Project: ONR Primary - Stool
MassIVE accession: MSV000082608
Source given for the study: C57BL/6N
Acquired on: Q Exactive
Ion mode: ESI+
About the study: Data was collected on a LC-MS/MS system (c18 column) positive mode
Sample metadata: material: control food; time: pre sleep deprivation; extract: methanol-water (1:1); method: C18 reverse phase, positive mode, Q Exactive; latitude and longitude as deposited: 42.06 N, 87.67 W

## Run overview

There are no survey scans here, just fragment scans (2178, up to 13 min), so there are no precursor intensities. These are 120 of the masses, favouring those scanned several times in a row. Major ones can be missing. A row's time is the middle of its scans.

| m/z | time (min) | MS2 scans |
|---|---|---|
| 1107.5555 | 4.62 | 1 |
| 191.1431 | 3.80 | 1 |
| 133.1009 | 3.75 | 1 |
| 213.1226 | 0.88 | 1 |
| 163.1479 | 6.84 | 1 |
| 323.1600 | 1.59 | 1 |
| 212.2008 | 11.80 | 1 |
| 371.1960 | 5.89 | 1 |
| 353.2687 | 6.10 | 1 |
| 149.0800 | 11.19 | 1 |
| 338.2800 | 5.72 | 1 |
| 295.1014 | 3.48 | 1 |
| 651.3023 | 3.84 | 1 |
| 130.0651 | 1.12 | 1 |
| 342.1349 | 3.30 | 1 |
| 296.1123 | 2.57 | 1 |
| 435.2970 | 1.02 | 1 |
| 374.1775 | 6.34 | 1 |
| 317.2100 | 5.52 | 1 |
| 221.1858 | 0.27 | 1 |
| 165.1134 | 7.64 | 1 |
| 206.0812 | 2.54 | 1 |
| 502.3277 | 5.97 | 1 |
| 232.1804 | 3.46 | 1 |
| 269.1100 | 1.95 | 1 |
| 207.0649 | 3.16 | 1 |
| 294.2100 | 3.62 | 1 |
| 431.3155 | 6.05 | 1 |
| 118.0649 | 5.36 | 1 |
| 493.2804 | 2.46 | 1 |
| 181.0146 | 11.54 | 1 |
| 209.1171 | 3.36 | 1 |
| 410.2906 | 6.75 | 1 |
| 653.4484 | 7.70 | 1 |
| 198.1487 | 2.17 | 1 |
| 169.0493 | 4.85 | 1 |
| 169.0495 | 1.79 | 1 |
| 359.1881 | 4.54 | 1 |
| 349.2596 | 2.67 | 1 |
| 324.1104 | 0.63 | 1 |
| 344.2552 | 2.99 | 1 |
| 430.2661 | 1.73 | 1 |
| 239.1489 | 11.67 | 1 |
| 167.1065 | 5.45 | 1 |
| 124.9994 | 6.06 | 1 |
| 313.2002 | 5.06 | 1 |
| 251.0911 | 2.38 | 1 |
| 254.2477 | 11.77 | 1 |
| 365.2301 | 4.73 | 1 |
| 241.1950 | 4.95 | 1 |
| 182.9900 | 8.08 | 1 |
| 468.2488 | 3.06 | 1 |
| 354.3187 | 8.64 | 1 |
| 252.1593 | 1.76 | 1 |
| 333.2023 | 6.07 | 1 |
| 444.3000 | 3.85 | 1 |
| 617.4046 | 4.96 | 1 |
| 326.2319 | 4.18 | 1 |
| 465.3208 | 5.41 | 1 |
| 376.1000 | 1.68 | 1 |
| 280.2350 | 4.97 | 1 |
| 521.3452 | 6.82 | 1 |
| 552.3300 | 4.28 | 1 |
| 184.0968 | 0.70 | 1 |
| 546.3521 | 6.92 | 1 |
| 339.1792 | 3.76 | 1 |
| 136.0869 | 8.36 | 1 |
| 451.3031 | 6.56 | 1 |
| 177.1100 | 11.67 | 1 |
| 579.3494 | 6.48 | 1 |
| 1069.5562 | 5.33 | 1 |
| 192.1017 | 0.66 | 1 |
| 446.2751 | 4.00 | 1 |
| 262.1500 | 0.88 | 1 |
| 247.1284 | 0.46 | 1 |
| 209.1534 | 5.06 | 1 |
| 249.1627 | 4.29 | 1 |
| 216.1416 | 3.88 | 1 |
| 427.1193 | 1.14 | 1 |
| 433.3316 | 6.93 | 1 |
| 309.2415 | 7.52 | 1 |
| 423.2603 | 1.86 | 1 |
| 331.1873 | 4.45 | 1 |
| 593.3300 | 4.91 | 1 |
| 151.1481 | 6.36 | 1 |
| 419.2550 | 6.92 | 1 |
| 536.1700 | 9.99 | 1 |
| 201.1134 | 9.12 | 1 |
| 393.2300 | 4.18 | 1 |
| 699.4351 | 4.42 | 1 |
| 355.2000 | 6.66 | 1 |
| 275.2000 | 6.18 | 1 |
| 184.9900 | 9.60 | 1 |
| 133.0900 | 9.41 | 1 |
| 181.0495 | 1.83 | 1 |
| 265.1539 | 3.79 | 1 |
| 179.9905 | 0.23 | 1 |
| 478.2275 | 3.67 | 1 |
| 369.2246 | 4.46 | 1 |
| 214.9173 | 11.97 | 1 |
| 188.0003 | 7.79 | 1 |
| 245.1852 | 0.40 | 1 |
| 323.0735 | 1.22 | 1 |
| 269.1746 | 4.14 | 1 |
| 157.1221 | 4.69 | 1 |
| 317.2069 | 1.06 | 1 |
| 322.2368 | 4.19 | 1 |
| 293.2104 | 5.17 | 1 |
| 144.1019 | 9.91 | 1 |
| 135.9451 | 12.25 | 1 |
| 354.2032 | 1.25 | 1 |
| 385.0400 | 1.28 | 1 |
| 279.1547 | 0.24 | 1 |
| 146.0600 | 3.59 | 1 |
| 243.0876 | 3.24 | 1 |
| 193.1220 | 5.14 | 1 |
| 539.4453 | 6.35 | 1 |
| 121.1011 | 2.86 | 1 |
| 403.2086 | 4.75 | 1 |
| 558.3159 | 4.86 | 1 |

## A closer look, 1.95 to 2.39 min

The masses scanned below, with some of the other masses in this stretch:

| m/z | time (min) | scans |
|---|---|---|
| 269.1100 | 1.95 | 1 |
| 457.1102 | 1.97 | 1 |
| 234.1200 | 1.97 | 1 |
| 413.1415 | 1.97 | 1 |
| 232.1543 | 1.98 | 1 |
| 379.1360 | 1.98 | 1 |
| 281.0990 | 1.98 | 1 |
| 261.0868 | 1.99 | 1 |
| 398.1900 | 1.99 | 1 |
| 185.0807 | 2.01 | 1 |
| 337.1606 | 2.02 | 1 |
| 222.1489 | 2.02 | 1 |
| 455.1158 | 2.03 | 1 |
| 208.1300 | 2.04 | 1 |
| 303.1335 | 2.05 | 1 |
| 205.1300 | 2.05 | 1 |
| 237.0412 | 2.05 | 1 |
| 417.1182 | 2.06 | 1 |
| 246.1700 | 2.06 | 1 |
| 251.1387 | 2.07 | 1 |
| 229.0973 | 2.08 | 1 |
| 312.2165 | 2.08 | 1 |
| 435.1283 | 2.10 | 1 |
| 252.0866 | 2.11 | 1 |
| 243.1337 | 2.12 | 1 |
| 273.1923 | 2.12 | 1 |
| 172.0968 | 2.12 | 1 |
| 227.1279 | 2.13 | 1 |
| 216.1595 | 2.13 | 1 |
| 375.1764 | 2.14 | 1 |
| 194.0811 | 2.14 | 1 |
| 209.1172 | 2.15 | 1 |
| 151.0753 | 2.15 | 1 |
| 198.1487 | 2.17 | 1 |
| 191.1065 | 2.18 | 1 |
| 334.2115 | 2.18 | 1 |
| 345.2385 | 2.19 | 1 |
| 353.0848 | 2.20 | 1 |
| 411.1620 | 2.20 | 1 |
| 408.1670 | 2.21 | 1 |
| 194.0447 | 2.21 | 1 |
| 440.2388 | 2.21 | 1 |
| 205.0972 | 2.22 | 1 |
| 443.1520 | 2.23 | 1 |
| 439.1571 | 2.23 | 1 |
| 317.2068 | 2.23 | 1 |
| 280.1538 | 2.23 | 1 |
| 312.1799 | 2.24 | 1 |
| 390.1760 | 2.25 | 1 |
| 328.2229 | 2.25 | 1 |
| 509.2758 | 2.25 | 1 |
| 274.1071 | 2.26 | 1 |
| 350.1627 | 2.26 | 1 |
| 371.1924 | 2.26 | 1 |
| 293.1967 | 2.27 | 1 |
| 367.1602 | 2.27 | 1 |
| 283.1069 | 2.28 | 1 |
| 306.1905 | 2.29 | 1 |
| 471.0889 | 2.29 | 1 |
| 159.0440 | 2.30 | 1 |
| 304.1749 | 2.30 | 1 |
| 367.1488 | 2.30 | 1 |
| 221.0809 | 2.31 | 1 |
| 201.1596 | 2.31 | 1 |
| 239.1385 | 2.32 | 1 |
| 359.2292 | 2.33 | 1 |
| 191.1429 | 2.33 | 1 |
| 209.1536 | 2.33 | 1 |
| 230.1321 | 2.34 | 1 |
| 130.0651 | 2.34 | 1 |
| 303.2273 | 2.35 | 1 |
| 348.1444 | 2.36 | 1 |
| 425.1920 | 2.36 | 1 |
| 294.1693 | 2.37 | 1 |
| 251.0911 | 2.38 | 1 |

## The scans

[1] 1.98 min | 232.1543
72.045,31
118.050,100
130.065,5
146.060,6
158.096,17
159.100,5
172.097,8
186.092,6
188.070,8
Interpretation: Assigned ions: 118.050 C4H8NO3+, 72.045 C3H6NO+. Tentative composition C11H22NO4+. Estimated probability 0.63.

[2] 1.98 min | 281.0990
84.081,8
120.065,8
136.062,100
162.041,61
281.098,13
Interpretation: Fragments: 162.041 C6H4N5O+, 136.062 C5H6N5+, 120.065 C4H10NO3+, 84.081 C5H10N+. C10H13N6O4+; most likely C10H12N6O4 as [M+H]+. No structure assigned. Estimated probability 0.99.
Chance of each structure for C10H12N6O4 [M+H]+:
3-hydroxy-2-(7H-purin-6-ylcarbamoylamino)butanoic acid, CC(O)C(NC(=O)Nc1ncnc2nc[nH]c12)C(=O)O: 45%
something else: 55%

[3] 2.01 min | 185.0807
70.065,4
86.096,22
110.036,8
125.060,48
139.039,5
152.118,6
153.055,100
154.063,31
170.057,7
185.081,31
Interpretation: Assigned ions: 153.055 C8H9O3+, 139.039 C7H7O3+, 125.060 C7H9O2+. [M+H]+ of 3,4,5-Trimethoxyphenol (C9H12O4); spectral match. COc1cc(O)cc(OC)c1OC. Belongs to Phenols.

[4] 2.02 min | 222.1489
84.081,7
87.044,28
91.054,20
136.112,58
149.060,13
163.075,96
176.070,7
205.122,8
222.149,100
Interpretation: Assigned product ions: 205.122 C13H17O2+, 163.075 C10H11O2+, 149.060 C9H9O2+, 136.112 C9H14N+, 91.054 C7H7+, 87.044 C4H7O2+. The ion is C13H20NO2+. Estimated probability 0.94.

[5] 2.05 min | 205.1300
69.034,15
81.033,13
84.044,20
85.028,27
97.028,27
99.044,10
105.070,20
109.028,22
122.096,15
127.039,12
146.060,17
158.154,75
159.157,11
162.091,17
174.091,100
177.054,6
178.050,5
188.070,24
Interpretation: Fragments with one fitting formula: 122.096 C8H12N+, 84.044 C4H6NO+, 81.033 C5H5O+, 69.034 C4H5O+. Often a marker: 84.044 (glutamate or glutamine fragment); isomers are possible.

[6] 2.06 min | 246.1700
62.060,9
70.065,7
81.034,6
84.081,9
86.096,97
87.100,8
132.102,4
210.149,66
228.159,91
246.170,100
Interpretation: Assigned product ions: 228.159 C12H22NO3+, 210.149 C12H20NO2+, 86.096 C5H12N+, 84.081 C5H10N+, 70.065 C4H8N+, 62.060 C2H8NO+. The ion is C12H24NO4+. Estimated probability 1.00.

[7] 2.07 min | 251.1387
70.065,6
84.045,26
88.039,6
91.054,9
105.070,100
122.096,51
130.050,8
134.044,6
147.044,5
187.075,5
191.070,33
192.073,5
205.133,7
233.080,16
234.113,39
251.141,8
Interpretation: C13H19N2O3+; most likely C13H18N2O3 as [M+H]+. No structure assigned. Estimated probability 0.94. Likely class: Carboxylic acids and derivatives.
Chance of each structure for C13H18N2O3 [M+H]+:
2-amino-5-oxo-5-(2-phenylethylamino)pentanoic acid, NC(CCC(=O)NCCc1ccccc1)C(=O)O (in silico): 23%
something else: 77%

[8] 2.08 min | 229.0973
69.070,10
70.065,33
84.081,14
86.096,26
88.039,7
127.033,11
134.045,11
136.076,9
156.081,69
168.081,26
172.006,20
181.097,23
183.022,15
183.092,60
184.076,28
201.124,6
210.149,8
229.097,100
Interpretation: Fragment formulas: 183.092 C12H11N2+, 156.081 C11H10N+, 70.065 C4H8N+. Level 4: C13H13N2O2+.

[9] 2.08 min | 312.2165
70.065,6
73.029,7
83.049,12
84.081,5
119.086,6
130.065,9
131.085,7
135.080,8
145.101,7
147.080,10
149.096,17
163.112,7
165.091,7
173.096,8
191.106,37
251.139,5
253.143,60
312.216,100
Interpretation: C17H30NO4+; most likely C17H30NO4 as [M]+. No structure assigned. Estimated probability 0.95.
Chance of each structure for C17H30NO4 [M]+:
C[N+](C)(C)CCOC(=O)CC1CCC(=O)C1CC=CCCO (in silico): 11%
something else: 89%

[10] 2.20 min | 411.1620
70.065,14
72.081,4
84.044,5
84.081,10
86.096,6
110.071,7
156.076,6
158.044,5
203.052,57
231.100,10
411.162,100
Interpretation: Losses from the precursor: C6H12O6 to 231.100. Fragments with one fitting formula: 156.076 C6H10N3O2+, 110.071 C5H8N3+, 86.096 C5H12N+, 84.081 C5H10N+, 70.065 C4H8N+. Often a marker: 84.081 (lysine or pipecolate immonium), 70.065 (proline immonium); isomers are possible. Tentative formulas, best first: C16H23N6O7+, score 0.32.

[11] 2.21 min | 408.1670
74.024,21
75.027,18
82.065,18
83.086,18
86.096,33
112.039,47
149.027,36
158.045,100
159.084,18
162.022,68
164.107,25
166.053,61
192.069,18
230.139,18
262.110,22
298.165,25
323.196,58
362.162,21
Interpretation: Losses from the precursor: CH2O2 to 362.162, C6H10O4 to 262.110. Fragments with one fitting formula: 164.107 C10H14NO+, 158.045 C6H8NO4+, 112.039 C5H6NO2+, 86.096 C5H12N+, 74.024 C2H4NO2+. Often a marker: 86.096 (leucine or isoleucine immonium); isomers are possible. Tentative formulas, best first: C17H30NO8S+, score 0.11.

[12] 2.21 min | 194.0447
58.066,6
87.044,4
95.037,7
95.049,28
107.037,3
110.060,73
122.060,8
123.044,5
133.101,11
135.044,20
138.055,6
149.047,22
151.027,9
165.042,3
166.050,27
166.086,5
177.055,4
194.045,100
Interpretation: Losses from the precursor: CO to 166.050. Peaks explained: 166.050 C8H8NO3+, 138.055 C7H8NO2+, 135.044 C8H7O2+, 122.060 C7H8NO+, 110.060 C6H8NO+, 95.049 C6H7O+. [M+H-H2O]+ of C9H9NO5; best candidate, uncertain: DIMBOA, COc1ccc2c(c1)OC(O)C(=O)N2O. Estimated probability 0.59.
Chance of each structure for C9H9NO5 [M+H-H2O]+:
DIMBOA, COc1ccc2c(c1)OC(O)C(=O)N2O: 59%
something else: 41%

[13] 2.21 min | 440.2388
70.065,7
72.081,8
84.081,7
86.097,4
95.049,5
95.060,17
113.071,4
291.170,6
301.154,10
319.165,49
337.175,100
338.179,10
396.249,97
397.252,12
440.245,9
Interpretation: Losses from the precursor: CO2 to 396.249. Fragments with one fitting formula: 95.060 C5H7N2+, 84.081 C5H10N+, 72.081 C4H10N+, 70.065 C4H8N+. Tentative formulas, best first: C21H34N3O7+, score 0.27.

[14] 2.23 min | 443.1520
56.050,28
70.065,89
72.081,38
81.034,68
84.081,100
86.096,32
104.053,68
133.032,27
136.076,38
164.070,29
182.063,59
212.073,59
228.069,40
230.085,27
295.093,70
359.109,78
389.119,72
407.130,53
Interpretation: Fragments with one fitting formula: 136.076 C8H10NO+, 84.081 C5H10N+, 81.034 C5H5O+, 72.081 C4H10N+, 70.065 C4H8N+. Often a marker: 136.076 (tyrosine immonium), 84.081 (lysine or pipecolate immonium), 70.065 (proline immonium); isomers are possible.

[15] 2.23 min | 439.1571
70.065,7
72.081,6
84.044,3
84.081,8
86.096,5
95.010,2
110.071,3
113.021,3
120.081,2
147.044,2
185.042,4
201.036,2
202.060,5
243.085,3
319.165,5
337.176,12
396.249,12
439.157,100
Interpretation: Fragments with one fitting formula: 110.071 C5H8N3+, 86.096 C5H12N+, 84.081 C5H10N+, 72.081 C4H10N+, 70.065 C4H8N+. Often a marker: 110.071 (histidine immonium), 86.096 (leucine or isoleucine immonium), 84.081 (lysine or pipecolate immonium); isomers are possible.

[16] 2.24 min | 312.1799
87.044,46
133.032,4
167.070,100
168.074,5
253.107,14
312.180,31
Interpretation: Losses from the precursor: C3H9N to 253.107. Assigned ions: 167.070 C9H11O3+, 87.044 C4H7O2+. C16H26NO5+; most likely C16H26NO5 as [M]+. No structure assigned. Estimated probability 0.75.

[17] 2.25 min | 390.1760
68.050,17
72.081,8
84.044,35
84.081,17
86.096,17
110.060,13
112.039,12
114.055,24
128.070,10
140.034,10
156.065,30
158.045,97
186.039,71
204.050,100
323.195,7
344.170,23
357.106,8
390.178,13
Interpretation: Losses from the precursor: CH2O2 to 344.170. Fragments: 204.050 C7H10NO6+, 186.039 C7H8NO5+, 158.045 C6H8NO4+, 84.044 C4H6NO+. Tentative composition C17H28NO9+. Estimated probability 0.52.

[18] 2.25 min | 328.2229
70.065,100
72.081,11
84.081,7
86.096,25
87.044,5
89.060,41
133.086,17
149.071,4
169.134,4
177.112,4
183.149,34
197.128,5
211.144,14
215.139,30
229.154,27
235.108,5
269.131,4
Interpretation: Fragments: 215.139 C10H19N2O3+, 183.149 C10H19N2O+, 70.065 C4H8N+. C16H30N3O4+; most likely C16H29N3O4 as [M+H]+. No structure assigned. Estimated probability 0.97.
Chance of each structure for C16H29N3O4 [M+H]+:
Diprotin B, CC(C)CC(NC(=O)C1CCCN1C(=O)C(N)C(C)C)C(=O)O: 18%
CCC(C)C(NC(=O)C1CCCN1C(=O)C(N)C(C)C)C(=O)O: 12%
Ile-Pro-Val, CCC(C)C(N)C(=O)N1CCCC1C(=O)NC(C(=O)O)C(C)C: 11%
Leu-Pro-Val, CC(C)CC(N)C(=O)N1CCCC1C(=O)NC(C(=O)O)C(C)C: 4%
something else: 55%

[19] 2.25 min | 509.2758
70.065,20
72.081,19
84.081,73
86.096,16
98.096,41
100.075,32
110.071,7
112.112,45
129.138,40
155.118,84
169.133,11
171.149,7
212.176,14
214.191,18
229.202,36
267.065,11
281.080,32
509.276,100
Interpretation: Fragments with one fitting formula: 155.118 C8H15N2O+, 129.138 C7H17N2+, 112.112 C7H14N+, 98.096 C6H12N+, 84.081 C5H10N+. Often a marker: 84.081 (lysine or pipecolate immonium); isomers are possible. Tentative formulas, best first: C28H37N4O5+, score 0.09.

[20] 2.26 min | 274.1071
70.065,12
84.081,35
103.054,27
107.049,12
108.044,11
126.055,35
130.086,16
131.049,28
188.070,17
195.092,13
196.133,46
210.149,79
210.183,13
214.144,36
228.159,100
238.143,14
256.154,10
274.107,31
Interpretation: Peaks explained: 131.049 C9H7O+, 126.055 C6H8NO2+, 84.081 C5H10N+. Tentative composition C15H16NO4+.

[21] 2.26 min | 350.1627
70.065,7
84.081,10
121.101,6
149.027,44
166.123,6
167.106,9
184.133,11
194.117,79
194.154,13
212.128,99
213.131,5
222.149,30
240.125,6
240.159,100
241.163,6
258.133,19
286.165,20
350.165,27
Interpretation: Fragments with one fitting formula: 166.123 C10H16NO+, 121.101 C9H13+, 84.081 C5H10N+, 70.065 C4H8N+. Tentative formulas, best first: C15H28NO6S+, score 0.84; C17H25N3O3P+, score 0.09. If right, neutral C15H27NO6S, [M+H]+.

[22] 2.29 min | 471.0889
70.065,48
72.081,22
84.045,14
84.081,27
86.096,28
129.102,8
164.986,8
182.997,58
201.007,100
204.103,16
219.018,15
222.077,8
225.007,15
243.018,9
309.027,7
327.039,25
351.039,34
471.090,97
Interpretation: Fragments with one fitting formula: 86.096 C5H12N+, 84.081 C5H10N+, 84.045 C4H6NO+, 72.081 C4H10N+, 70.065 C4H8N+. Often a marker: 86.096 (leucine or isoleucine immonium), 84.081 (lysine or pipecolate immonium), 70.065 (proline immonium); isomers are possible.

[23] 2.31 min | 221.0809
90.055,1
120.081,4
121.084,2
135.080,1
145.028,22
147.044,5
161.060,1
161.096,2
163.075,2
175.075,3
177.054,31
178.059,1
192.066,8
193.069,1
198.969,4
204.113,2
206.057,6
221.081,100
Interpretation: Losses from the precursor: CH2O2 to 175.075. Tentative formulas, best first: C12H13O4+, score 0.90. Under C12H13O4+: peaks explained: 177.054 C10H9O3+, 175.075 C11H11O2+, 147.044 C9H7O2+, 145.028 C9H5O2+.

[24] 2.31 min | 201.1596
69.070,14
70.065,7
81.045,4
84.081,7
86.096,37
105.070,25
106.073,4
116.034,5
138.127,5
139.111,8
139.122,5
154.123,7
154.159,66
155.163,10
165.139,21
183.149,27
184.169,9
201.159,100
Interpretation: Losses from the precursor: H2O to 183.149, 2 H2O to 165.139. Peaks explained: 183.149 C10H19N2O+, 165.139 C10H17N2+, 139.111 C9H15O+, 105.070 C8H9+, 86.096 C5H12N+, 69.070 C5H9+. The ion is C10H21N2O2+. Estimated probability 0.92.

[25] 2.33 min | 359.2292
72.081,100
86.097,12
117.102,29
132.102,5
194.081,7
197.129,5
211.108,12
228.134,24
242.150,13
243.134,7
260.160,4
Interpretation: Fragments: 117.102 C5H13N2O+, 72.081 C4H10N+. [M+H]+ of C16H30N4O5; a weak lead is Val-Gln-Ile, CCC(C)C(NC(=O)C(CCC(N)=O)NC(=O)C(N)C(C)C)C(=O)O or something close to it. Estimated probability 0.51. Likely class: Carboxylic acids and derivatives.
Chance of each structure for C16H30N4O5 [M+H]+:
Val-Gln-Ile, CCC(C)C(NC(=O)C(CCC(N)=O)NC(=O)C(N)C(C)C)C(=O)O: 16%
Val-Gln-Leu, CC(C)CC(NC(=O)C(CCC(N)=O)NC(=O)C(N)C(C)C)C(=O)O: 13%
something else: 71%

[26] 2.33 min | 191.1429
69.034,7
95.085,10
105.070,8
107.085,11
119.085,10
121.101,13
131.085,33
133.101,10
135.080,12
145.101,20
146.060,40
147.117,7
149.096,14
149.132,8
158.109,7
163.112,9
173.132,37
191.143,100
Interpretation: Losses from the precursor: H2O to 173.132, C3H6 to 149.096, C2H6O to 145.101, C4H8 to 135.080. Assigned ions: 173.132 C13H17+, 149.096 C10H13O+, 145.101 C11H13+, 135.080 C9H11O+, 131.085 C10H11+, 121.101 C9H13+. The ion is C13H19O+. Estimated probability 1.00.

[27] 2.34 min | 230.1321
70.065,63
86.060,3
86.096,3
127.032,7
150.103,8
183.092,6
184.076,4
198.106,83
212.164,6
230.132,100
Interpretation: Losses from the precursor: CH4O to 198.106. Fragments with one fitting formula: 70.065 C4H8N+. Often a marker: 70.065 (proline immonium); isomers are possible. Tentative formulas, best first: C10H20N3OS+, score 0.13.

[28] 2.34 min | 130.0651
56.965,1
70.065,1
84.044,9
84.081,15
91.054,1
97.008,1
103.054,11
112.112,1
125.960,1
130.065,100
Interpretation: Losses from the precursor: HCN to 103.054. Peaks explained: 103.054 C8H7+, 91.054 C7H7+. The ion is C9H8N+.

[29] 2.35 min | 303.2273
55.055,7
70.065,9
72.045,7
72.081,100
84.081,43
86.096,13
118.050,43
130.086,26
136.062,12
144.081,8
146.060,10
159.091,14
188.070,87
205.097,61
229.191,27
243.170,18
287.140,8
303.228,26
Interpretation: Tentative composition C15H31N2O4+. A better scan would help confirm this. Estimated probability 0.65.

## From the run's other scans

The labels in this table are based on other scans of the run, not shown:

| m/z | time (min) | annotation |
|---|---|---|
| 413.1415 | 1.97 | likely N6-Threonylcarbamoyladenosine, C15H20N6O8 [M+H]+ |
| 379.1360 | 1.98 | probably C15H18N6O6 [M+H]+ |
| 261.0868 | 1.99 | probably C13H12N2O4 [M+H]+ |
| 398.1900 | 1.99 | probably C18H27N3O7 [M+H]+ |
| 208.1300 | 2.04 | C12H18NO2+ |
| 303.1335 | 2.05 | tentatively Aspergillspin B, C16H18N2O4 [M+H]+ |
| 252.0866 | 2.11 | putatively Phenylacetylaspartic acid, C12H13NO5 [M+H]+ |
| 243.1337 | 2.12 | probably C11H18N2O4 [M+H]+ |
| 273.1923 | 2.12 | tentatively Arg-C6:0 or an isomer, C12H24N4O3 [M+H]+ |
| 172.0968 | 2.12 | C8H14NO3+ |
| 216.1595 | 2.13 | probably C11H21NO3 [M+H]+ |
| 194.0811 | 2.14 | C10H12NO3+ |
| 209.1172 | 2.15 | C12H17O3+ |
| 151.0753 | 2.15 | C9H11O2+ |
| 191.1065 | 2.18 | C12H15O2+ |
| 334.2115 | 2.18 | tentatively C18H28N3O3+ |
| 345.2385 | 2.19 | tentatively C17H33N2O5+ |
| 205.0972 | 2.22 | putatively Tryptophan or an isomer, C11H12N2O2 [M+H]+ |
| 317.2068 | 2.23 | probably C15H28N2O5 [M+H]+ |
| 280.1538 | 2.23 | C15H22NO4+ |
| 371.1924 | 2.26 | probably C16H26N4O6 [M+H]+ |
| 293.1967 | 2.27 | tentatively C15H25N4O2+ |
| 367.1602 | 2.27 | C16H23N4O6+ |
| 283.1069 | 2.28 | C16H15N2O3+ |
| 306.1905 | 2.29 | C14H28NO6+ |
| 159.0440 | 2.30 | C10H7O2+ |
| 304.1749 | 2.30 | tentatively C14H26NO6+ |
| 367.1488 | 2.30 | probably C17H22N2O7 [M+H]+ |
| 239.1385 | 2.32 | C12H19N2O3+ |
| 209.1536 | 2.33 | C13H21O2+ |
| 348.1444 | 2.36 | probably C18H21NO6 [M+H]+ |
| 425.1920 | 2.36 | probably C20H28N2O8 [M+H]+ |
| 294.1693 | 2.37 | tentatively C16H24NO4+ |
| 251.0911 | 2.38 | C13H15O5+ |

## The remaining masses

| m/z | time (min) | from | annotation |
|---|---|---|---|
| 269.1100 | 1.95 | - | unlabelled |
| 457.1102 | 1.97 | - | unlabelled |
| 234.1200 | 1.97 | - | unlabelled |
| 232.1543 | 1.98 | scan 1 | tentatively C11H22NO4+ |
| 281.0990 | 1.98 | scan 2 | probably C10H12N6O4 [M+H]+ |
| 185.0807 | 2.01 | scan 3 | putatively 3,4,5-Trimethoxyphenol, C9H12O4 [M+H]+ |
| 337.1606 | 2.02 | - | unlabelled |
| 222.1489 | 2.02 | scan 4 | C13H20NO2+ |
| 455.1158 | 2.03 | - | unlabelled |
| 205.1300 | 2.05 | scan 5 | unlabelled |
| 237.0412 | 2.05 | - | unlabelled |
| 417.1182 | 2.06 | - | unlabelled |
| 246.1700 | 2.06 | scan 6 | C12H24NO4+ |
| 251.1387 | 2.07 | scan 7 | probably C13H18N2O3 [M+H]+ |
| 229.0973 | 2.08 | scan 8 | C13H13N2O2+ |
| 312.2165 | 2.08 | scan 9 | probably C17H30NO4 [M]+ |
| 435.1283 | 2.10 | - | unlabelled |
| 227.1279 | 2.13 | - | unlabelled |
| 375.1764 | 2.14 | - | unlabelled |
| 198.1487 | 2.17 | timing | probably [M+H-H2O]+ of the molecule that gives 216.1595 (C11H21NO3) |
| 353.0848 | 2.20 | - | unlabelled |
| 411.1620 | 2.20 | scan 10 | unlabelled |
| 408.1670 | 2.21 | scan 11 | unlabelled |
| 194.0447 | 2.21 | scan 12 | tentatively DIMBOA, C9H9NO5 [M+H-H2O]+ |
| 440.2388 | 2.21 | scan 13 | unlabelled |
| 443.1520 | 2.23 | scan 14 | unlabelled |
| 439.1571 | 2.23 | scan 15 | unlabelled |
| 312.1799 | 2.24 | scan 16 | probably C16H26NO5 [M]+ |
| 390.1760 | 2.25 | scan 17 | tentatively C17H28NO9+ |
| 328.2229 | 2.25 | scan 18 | probably C16H29N3O4 [M+H]+ |
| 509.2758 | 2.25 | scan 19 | unlabelled |
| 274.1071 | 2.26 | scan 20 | tentatively C15H16NO4+ |
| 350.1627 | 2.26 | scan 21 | unlabelled |
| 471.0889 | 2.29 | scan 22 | unlabelled |
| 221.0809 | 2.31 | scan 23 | unlabelled |
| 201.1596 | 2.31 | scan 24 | C10H21N2O2+ |
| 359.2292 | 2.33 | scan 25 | tentatively Val-Gln-Ile or an isomer, C16H30N4O5 [M+H]+ |
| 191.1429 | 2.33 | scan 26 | C13H19O+ |
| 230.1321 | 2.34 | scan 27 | unlabelled |
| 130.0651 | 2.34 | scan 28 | probably C9H8N+ |
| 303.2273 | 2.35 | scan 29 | tentatively C15H31N2O4+ |

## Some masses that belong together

- At 2.13 min, 2 masses probably come from one molecule, C11H21NO3: 216.1595 [M+H]+ and 198.1487 [M+H-H2O]+.